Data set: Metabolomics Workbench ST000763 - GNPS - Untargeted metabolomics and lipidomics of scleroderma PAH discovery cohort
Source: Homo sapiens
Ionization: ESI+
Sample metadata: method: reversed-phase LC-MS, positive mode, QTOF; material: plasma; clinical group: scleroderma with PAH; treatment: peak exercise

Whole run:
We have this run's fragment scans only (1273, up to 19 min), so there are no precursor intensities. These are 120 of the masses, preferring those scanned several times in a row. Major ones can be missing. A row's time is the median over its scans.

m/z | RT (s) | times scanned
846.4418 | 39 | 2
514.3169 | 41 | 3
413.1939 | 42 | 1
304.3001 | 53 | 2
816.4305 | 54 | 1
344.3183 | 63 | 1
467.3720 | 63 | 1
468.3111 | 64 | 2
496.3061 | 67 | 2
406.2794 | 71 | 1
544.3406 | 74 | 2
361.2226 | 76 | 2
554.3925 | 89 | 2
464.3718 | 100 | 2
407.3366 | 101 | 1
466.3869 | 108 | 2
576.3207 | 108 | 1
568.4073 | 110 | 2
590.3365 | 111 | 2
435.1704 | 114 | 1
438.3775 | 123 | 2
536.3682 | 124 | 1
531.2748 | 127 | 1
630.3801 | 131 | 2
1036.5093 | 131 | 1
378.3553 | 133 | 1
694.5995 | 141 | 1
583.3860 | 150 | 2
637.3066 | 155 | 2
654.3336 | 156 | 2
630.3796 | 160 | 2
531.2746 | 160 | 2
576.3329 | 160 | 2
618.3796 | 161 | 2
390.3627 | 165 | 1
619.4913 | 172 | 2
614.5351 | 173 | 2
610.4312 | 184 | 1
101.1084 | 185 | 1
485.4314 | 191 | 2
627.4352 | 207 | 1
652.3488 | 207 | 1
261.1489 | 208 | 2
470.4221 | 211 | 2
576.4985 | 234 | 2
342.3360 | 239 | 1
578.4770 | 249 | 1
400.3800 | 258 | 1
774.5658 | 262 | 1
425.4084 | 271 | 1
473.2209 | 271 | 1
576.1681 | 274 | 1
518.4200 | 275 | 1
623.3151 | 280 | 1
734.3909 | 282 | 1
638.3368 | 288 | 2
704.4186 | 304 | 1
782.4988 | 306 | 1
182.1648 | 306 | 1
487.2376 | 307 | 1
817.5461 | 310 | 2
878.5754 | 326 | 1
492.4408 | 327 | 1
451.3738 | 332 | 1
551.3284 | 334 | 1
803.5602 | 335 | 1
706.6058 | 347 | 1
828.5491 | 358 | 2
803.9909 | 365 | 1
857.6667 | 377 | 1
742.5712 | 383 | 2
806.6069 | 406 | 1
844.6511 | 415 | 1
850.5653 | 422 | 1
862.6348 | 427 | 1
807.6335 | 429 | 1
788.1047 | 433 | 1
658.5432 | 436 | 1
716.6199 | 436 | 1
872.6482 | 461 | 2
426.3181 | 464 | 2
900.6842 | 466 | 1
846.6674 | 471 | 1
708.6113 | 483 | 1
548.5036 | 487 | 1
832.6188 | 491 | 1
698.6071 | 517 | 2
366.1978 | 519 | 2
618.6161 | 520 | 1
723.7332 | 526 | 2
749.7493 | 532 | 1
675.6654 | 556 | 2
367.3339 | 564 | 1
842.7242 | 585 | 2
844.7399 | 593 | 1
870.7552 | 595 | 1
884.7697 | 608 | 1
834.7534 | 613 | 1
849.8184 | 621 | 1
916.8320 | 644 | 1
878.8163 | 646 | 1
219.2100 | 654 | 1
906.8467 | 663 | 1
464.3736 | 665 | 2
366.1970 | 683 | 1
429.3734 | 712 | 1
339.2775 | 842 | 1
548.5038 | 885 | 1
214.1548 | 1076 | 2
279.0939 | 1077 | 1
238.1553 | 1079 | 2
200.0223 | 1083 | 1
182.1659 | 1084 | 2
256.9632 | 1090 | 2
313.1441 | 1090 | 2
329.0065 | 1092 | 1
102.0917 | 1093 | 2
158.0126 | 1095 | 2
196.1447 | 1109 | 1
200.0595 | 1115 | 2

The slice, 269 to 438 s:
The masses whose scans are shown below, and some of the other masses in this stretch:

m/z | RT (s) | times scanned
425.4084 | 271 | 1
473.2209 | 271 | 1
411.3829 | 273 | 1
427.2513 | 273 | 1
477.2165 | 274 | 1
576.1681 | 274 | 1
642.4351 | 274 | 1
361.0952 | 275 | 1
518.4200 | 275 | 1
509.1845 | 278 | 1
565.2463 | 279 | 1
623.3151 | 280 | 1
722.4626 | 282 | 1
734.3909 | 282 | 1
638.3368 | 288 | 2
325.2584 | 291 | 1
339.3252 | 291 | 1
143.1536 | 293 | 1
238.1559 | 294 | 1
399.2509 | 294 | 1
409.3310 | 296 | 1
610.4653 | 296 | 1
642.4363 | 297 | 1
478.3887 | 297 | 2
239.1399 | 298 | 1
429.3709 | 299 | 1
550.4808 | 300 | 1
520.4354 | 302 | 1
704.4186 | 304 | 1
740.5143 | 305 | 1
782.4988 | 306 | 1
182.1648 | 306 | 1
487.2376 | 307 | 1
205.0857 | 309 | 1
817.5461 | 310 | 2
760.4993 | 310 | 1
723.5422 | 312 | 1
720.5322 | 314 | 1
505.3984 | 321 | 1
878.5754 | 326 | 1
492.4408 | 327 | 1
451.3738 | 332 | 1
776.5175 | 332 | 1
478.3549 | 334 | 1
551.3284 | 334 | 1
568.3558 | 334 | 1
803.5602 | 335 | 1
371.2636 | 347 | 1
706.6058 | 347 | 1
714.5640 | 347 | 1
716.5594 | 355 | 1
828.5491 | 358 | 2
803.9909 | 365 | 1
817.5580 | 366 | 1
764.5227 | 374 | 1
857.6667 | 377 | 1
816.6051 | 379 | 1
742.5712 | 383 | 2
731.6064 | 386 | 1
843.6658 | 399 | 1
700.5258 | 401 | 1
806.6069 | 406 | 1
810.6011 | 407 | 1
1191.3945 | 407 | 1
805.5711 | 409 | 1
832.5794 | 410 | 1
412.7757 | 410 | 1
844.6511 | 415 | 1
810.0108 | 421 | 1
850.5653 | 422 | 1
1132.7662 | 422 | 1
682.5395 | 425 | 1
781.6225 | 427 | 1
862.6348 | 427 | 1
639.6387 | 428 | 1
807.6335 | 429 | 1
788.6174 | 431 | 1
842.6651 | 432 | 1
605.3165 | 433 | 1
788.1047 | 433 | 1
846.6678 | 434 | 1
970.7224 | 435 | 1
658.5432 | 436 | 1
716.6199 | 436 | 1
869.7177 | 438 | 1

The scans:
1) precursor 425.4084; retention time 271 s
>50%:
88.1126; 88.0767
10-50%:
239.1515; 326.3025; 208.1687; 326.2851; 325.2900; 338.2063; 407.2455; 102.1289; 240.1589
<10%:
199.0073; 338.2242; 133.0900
Low-mass fragments fit 88.1126 C5H14N+, 88.0767 C4H10NO+. Ranked ion formulas (unconfirmed): C26H53N2O2+, score 0.23.

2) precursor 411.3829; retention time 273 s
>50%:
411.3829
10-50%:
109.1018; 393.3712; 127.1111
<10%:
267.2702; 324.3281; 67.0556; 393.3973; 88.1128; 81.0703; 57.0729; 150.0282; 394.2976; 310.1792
Best ion formula, uncertain: C26H51O3+. This scan alone may not settle the call.
Peaks:
  81.0703 C6H9+
  109.1018 C8H13+
  127.1111 C8H15O+
  267.2702 C18H35O+
  393.3712 C26H49O2+ (H2O lost)
  411.3829 C26H51O3+ precursor

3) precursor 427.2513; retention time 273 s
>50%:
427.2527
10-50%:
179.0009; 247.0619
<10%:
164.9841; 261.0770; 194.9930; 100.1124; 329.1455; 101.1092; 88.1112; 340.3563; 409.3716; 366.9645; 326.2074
Low-mass fragments fit 100.1124 C6H14N+, 88.1112 C5H14N+.

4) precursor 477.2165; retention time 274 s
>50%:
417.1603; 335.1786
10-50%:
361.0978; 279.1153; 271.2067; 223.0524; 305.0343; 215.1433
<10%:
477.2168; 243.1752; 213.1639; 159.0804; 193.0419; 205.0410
Ranked ion formulas (unconfirmed): C22H39O7P2+, score 0.16.

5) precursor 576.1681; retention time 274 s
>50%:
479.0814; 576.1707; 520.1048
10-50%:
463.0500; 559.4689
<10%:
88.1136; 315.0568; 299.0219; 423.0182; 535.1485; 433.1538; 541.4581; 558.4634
Neutral losses: C4H8 to 520.1048. Ranked ion formulas (unconfirmed): C25H31NNaO13+, score 0.42; C31H30NO8S+, score 0.13.

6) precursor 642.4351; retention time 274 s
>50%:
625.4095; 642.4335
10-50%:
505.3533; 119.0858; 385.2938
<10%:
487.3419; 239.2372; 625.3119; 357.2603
Neutral losses: NH3 to 625.4095. Low-mass fragments fit 119.0858 C9H11+.

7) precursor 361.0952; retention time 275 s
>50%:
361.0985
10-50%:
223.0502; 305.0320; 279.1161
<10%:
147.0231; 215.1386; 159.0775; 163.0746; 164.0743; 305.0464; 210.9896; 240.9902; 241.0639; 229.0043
Best ion formula, uncertain: C15H23O6P2+. Possibly formed in the source.

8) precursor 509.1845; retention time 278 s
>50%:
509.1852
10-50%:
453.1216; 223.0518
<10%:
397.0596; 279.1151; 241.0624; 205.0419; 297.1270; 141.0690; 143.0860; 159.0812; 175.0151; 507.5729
Likely metal adduct ion.

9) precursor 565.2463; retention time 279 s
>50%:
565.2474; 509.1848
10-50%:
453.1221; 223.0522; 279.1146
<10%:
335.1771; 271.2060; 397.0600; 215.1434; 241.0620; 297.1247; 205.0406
Best ion formula, uncertain: C29H43O7P2+.
Peaks:
  223.0522 C11H12O3P+
  271.2060 C19H27O+
  279.1146 C15H20O3P+
  397.0600 C17H19O7P2+
  453.1221 C21H27O7P2+
  509.1848 C25H35O7P2+ (C4H8 lost)
  565.2474 C29H43O7P2+ precursor

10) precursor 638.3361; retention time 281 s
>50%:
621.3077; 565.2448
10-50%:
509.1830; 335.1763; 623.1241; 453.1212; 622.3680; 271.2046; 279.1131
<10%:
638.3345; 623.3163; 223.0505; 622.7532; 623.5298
Best ion formula, uncertain: C33H54NO7P2+.
Peaks:
  223.0505 C4H17O6P2+
  271.2046 C19H27O+
  453.1212 C21H27O7P2+
  509.1830 C25H35O7P2+
  621.3077 C33H51O7P2+ (NH3 lost)
  638.3345 C33H54NO7P2+ precursor
Candidates for C33H50O7P2 [M+NH4]+, with the chance of each:
  CC(C)(C)c1ccc(OP2OCC3(CO2)COP(=O)(Oc2ccc(C(C)(C)C)cc2C(C)(C)C)OC3)c(C(C)(C)C)c1 (39%)
  not listed (61%)

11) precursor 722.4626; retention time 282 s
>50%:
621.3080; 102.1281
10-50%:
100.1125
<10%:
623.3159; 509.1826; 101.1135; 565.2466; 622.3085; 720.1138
Low-mass fragments fit 102.1281 C6H16N+, 100.1125 C6H14N+.

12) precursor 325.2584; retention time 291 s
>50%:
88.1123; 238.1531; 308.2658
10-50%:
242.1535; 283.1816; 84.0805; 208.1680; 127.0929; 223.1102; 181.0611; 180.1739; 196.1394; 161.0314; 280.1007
Low-mass fragments fit 88.1123 C5H14N+, 84.0805 C5H10N+. Often a marker: 84.0805 (lysine or pipecolate immonium); isomers are possible.

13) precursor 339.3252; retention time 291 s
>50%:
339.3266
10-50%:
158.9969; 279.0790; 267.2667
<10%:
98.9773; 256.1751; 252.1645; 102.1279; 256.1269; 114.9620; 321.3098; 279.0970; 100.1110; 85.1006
Best ion formula, uncertain: C22H43O2+.

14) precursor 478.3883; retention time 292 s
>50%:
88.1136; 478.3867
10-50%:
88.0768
Best ion formula, uncertain: C29H52NO4+. This scan alone may not settle the call.

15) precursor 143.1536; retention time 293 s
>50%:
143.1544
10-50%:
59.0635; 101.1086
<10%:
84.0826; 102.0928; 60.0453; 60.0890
Best ion formula, uncertain: C8H19N2+. This spectrum alone may not be enough to confirm it.

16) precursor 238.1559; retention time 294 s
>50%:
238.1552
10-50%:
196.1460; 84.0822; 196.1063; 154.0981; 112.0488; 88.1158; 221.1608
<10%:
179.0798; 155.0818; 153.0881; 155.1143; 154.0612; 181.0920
Best ion formula, uncertain: C12H20N3O2+. This scan alone may not settle the call.

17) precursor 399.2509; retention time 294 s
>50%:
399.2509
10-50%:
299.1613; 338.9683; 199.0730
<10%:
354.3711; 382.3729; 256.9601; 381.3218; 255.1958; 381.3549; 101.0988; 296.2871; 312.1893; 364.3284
[M+H]+ of C18H39O7P; a weak lead is Tri(butoxyethyl)phosphate, CCCCOCCOP(=O)(OCCOCCCC)OCCOCCCC or something close to it.

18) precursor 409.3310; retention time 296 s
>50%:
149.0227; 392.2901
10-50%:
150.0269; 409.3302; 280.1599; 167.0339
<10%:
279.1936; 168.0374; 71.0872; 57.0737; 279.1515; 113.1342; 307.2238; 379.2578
Best ion formula, uncertain: C25H45O4+. This scan alone may not settle the call.

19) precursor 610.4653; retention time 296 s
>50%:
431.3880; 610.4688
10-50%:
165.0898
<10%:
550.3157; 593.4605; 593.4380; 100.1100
Likely formula C35H60O7 ([M+NH4]+, ion C35H64NO7+). This scan alone may not settle the call.
Peaks:
  431.3880 C29H51O2+
  610.4688 C35H64NO7+ precursor
Candidates for C35H60O7 [M+NH4]+, with the chance of each:
  Cc1c(C)c2c(c(C)c1OC1OC(CO)C(O)C(O)C1O)CCC(C)(CCCC(C)CCCC(C)CCCC(C)C)O2 (33%)
  Cc1c(C)c2c(c(C)c1OC1OC(C(O)CO)C(O)C1O)CCC(C)(CCCC(C)CCCC(C)CCCC(C)C)O2 (3%)
  not listed (64%)

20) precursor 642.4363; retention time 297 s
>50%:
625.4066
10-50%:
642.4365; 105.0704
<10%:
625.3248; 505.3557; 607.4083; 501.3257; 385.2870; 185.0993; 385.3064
Best ion formula, uncertain: C38H60NO7+.
Peaks:
  105.0704 C8H9+
  625.4066 C38H57O7+ (NH3 lost)
  642.4365 C38H60NO7+ precursor
Candidates for C38H56O7 [M+NH4]+, with the chance of each:
  CCCCCCCCCCCCCCCC(=O)OCC(O)C1OC(c2ccc(C)cc2)OC2COC(c3ccc(C)cc3)OC21 (in silico) (10%)
  not listed (90%)

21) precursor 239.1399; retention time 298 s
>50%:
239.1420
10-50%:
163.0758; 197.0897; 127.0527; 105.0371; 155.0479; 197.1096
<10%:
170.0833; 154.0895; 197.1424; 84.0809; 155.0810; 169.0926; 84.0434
Low-mass fragments fit 84.0809 C5H10N+. Often a marker: 84.0809 (lysine or pipecolate immonium); isomers are possible.

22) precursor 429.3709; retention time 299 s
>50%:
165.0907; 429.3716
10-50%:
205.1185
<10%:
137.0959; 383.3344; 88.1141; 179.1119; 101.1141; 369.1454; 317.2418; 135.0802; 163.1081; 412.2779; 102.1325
Ion formula C29H49O2+; adduct and structure open. This scan alone may not settle the call.
Peaks:
  137.0959 C9H13O+
  165.0907 C10H13O2+
  429.3716 C29H49O2+ precursor

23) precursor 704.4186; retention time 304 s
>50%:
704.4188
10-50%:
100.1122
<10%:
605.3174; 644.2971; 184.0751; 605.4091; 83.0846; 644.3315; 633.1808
Low-mass fragments fit 100.1122 C6H14N+, 83.0846 C6H11+.

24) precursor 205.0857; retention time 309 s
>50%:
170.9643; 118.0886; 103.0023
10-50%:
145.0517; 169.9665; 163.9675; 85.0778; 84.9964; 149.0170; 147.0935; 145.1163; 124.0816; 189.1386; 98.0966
Low-mass fragments fit 98.0966 C6H12N+.

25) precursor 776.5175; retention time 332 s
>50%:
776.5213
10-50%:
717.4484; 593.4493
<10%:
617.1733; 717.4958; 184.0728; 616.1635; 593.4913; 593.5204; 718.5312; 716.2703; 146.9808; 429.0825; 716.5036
Likely the lipid PC 34:4 (C42H76NO8P, [M+Na]+).
Peaks:
  717.4484 C39H67NaO8P+ (C3H9N lost)
  776.5213 C42H76NNaO8P+ precursor

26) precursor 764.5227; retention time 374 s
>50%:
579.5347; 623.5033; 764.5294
phosphatidylethanolamine; PE 38:6; C43H74NO8P; [M+H]+.
Peaks:
  579.5347 C37H71O4+
  623.5033 C41H67O4+
  764.5294 C43H75NO8P+ precursor

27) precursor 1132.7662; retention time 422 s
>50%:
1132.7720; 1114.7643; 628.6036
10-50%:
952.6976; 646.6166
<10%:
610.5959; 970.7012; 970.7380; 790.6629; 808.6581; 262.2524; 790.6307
Likely formula C60H109NO18 ([M+H]+, ion C60H110NO18+).
Peaks:
  628.6036 C42H78NO2+
  646.6166 C42H80NO3+
  952.6976 C50H98NO15+
  1114.7643 C60H108NO17+ (H2O lost)
  1132.7720 C60H110NO18+ precursor
Candidates for C60H109NO18 [M+H]+, with the chance of each:
  CCCCCCCCCC=CCCC=CC(O)C(COC1OC(CO)C(OC2OC(CO)C(OC3OC(CO)C(O)C(O)C3O)C(O)C2O)C(O)C1O)NC(=O)CCCCCCCCCCCC=CCCCCCCCCCC (16%)
  CCC=CCCC=CCCC=CC(O)C(COC1OC(CO)C(OC2OC(CO)C(OC3OC(CO)C(O)C(O)C3O)C(O)C2O)C(O)C1O)NC(=O)CCCCCCCCCCCCCCCCCCCCCCCCCC (7%)
  CC=CCCC=CCCC=CC(O)C(COC1OC(CO)C(OC2OC(CO)C(OC3OC(CO)C(O)C(O)C3O)C(O)C2O)C(O)C1O)NC(=O)CCCCCCCCCCCCCCCCCCCCCCCCCCC (5%)
  not listed (72%)

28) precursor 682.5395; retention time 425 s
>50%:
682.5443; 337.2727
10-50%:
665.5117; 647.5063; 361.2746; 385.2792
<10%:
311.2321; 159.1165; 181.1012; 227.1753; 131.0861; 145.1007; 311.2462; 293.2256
DG 40:8, C43H68O5, [M+NH4]+; diacylglycerol by its class-specific fragments. Only the total of carbons and double bonds is known.
Peaks:
  159.1165 C12H15+
  181.1012 C14H13+
  337.2727 C21H37O3+
  361.2746 C23H37O3+
  647.5063 C43H67O4+ (H2O + NH3 lost)
  665.5117 C43H69O5+ (NH3 lost)
  682.5443 C43H72NO5+ precursor

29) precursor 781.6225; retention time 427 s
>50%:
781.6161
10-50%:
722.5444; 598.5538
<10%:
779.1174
Likely formula C43H87N2O6P ([M+Na]+, ion C43H87N2NaO6P+).
Peaks:
  722.5444 C40H78NNaO6P+ (C3H9N lost)
  781.6161 C43H87N2NaO6P+ precursor

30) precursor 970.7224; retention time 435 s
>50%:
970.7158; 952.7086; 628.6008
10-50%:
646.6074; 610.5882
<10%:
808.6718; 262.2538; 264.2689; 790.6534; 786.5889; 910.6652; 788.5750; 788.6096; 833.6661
Likely formula C54H99NO13 ([M+H]+, ion C54H100NO13+). Class: Sphingolipids.
Peaks:
  262.2538 C18H32N+
  264.2689 C18H34N+
  808.6718 C48H90NO8+
  952.7086 C54H98NO12+ (H2O lost)
  970.7158 C54H100NO13+ precursor

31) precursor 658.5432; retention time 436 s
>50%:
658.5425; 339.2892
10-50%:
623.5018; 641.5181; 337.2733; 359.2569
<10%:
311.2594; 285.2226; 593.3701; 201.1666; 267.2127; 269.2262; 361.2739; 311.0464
diacylglycerol; DG 18:1_20:5; C41H68O5; [M+NH4]+.
Peaks:
  267.2127 C20H27+
  269.2262 C20H29+
  285.2226 C20H29O+
  311.2594 C19H35O3+
  337.2733 C21H37O3+
  339.2892 C21H39O3+
  359.2569 C23H35O3+
  623.5018 C41H67O4+ (H2O + NH3 lost)
  641.5181 C41H69O5+ (NH3 lost)
  658.5425 C41H72NO5+ precursor

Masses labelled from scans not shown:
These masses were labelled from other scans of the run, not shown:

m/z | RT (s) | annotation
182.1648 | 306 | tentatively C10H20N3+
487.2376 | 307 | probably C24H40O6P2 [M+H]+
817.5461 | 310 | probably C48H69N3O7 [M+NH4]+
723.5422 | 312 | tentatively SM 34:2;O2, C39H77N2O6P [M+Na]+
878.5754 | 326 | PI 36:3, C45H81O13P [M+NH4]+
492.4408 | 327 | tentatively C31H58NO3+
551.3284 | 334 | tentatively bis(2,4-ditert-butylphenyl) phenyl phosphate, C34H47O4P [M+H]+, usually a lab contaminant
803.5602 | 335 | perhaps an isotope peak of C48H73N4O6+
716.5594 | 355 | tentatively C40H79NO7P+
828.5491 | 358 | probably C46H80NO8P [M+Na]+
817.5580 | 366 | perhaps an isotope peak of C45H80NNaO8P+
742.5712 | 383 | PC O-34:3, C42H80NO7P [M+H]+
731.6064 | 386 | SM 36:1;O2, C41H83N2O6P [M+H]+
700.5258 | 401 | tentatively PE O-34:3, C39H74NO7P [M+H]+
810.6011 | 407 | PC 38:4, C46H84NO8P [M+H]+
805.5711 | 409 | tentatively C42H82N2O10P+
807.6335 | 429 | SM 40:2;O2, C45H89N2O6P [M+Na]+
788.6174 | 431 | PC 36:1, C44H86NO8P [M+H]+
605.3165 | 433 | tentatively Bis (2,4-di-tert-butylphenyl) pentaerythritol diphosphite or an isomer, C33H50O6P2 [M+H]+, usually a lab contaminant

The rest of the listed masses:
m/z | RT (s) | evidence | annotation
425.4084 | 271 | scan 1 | not assigned
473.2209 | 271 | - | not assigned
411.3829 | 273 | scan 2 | tentatively C26H51O3+
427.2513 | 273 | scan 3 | not assigned
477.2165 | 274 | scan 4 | not assigned
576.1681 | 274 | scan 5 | not assigned
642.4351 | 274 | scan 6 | not assigned
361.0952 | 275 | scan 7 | tentatively C15H23O6P2+
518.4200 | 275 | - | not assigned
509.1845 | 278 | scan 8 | probably a metal adduct ion
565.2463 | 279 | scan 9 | tentatively C29H43O7P2+
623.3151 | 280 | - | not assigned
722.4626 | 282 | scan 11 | not assigned
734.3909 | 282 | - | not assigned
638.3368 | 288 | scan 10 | tentatively C33H54NO7P2+
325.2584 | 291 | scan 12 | not assigned
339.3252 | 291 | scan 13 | tentatively C22H43O2+
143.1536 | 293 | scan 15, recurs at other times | tentatively C8H19N2+ (perhaps background, or a peak's tail)
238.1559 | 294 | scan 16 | tentatively C12H20N3O2+
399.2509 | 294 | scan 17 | tentatively Tri(butoxyethyl)phosphate or an isomer, C18H39O7P [M+H]+, usually a lab contaminant
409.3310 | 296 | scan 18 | tentatively C25H45O4+
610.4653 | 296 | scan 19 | probably C35H60O7 [M+NH4]+
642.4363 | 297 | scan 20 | tentatively C38H60NO7+
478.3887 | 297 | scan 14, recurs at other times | tentatively C29H52NO4+ (perhaps background, or a peak's tail)
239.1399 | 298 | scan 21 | not assigned
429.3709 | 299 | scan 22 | probably C29H49O2+
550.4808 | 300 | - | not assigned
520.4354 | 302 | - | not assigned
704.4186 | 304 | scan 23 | not assigned
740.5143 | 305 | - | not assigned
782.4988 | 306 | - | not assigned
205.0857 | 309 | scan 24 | not assigned
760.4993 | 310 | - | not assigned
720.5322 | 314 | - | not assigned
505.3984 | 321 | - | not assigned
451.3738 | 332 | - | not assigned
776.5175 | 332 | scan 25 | likely PC 34:4, C42H76NO8P [M+Na]+
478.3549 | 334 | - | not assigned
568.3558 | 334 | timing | probably [M+NH4]+ of the molecule that gives 551.3284 (tentatively bis(2,4-ditert-butylphenyl) phenyl phosphate), usually a lab contaminant
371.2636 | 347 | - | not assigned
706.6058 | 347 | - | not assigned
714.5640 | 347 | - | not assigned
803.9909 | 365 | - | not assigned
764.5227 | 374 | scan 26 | PE 38:6, C43H74NO8P [M+H]+
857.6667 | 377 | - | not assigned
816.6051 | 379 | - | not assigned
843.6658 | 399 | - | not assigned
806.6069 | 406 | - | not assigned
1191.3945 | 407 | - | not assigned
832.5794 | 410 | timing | probably [M+Na]+ of the molecule that gives 810.6011 (PC 38:4)
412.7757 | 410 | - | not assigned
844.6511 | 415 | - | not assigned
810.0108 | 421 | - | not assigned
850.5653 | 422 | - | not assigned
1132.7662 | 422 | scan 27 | probably C60H109NO18 [M+H]+
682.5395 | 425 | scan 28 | DG 40:8, C43H68O5 [M+NH4]+
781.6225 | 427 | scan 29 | probably C43H87N2O6P [M+Na]+
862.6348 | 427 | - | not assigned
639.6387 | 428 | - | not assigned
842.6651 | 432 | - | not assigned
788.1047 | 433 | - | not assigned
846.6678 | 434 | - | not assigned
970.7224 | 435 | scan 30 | probably C54H99NO13 [M+H]+
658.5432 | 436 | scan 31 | DG 18:1_20:5, C41H68O5 [M+NH4]+
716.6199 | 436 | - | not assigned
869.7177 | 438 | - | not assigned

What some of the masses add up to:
- At 334 s, 2 masses probably come from one molecule, tentatively bis(2,4-ditert-butylphenyl) phenyl phosphate (C34H47O4P), usually a lab contaminant: 551.3284 [M+H]+ and 568.3558 [M+NH4]+.
- At 407 s, 2 masses probably come from one molecule, PC 38:4 (C46H84NO8P): 810.6011 [M+H]+ and 832.5794 [M+Na]+.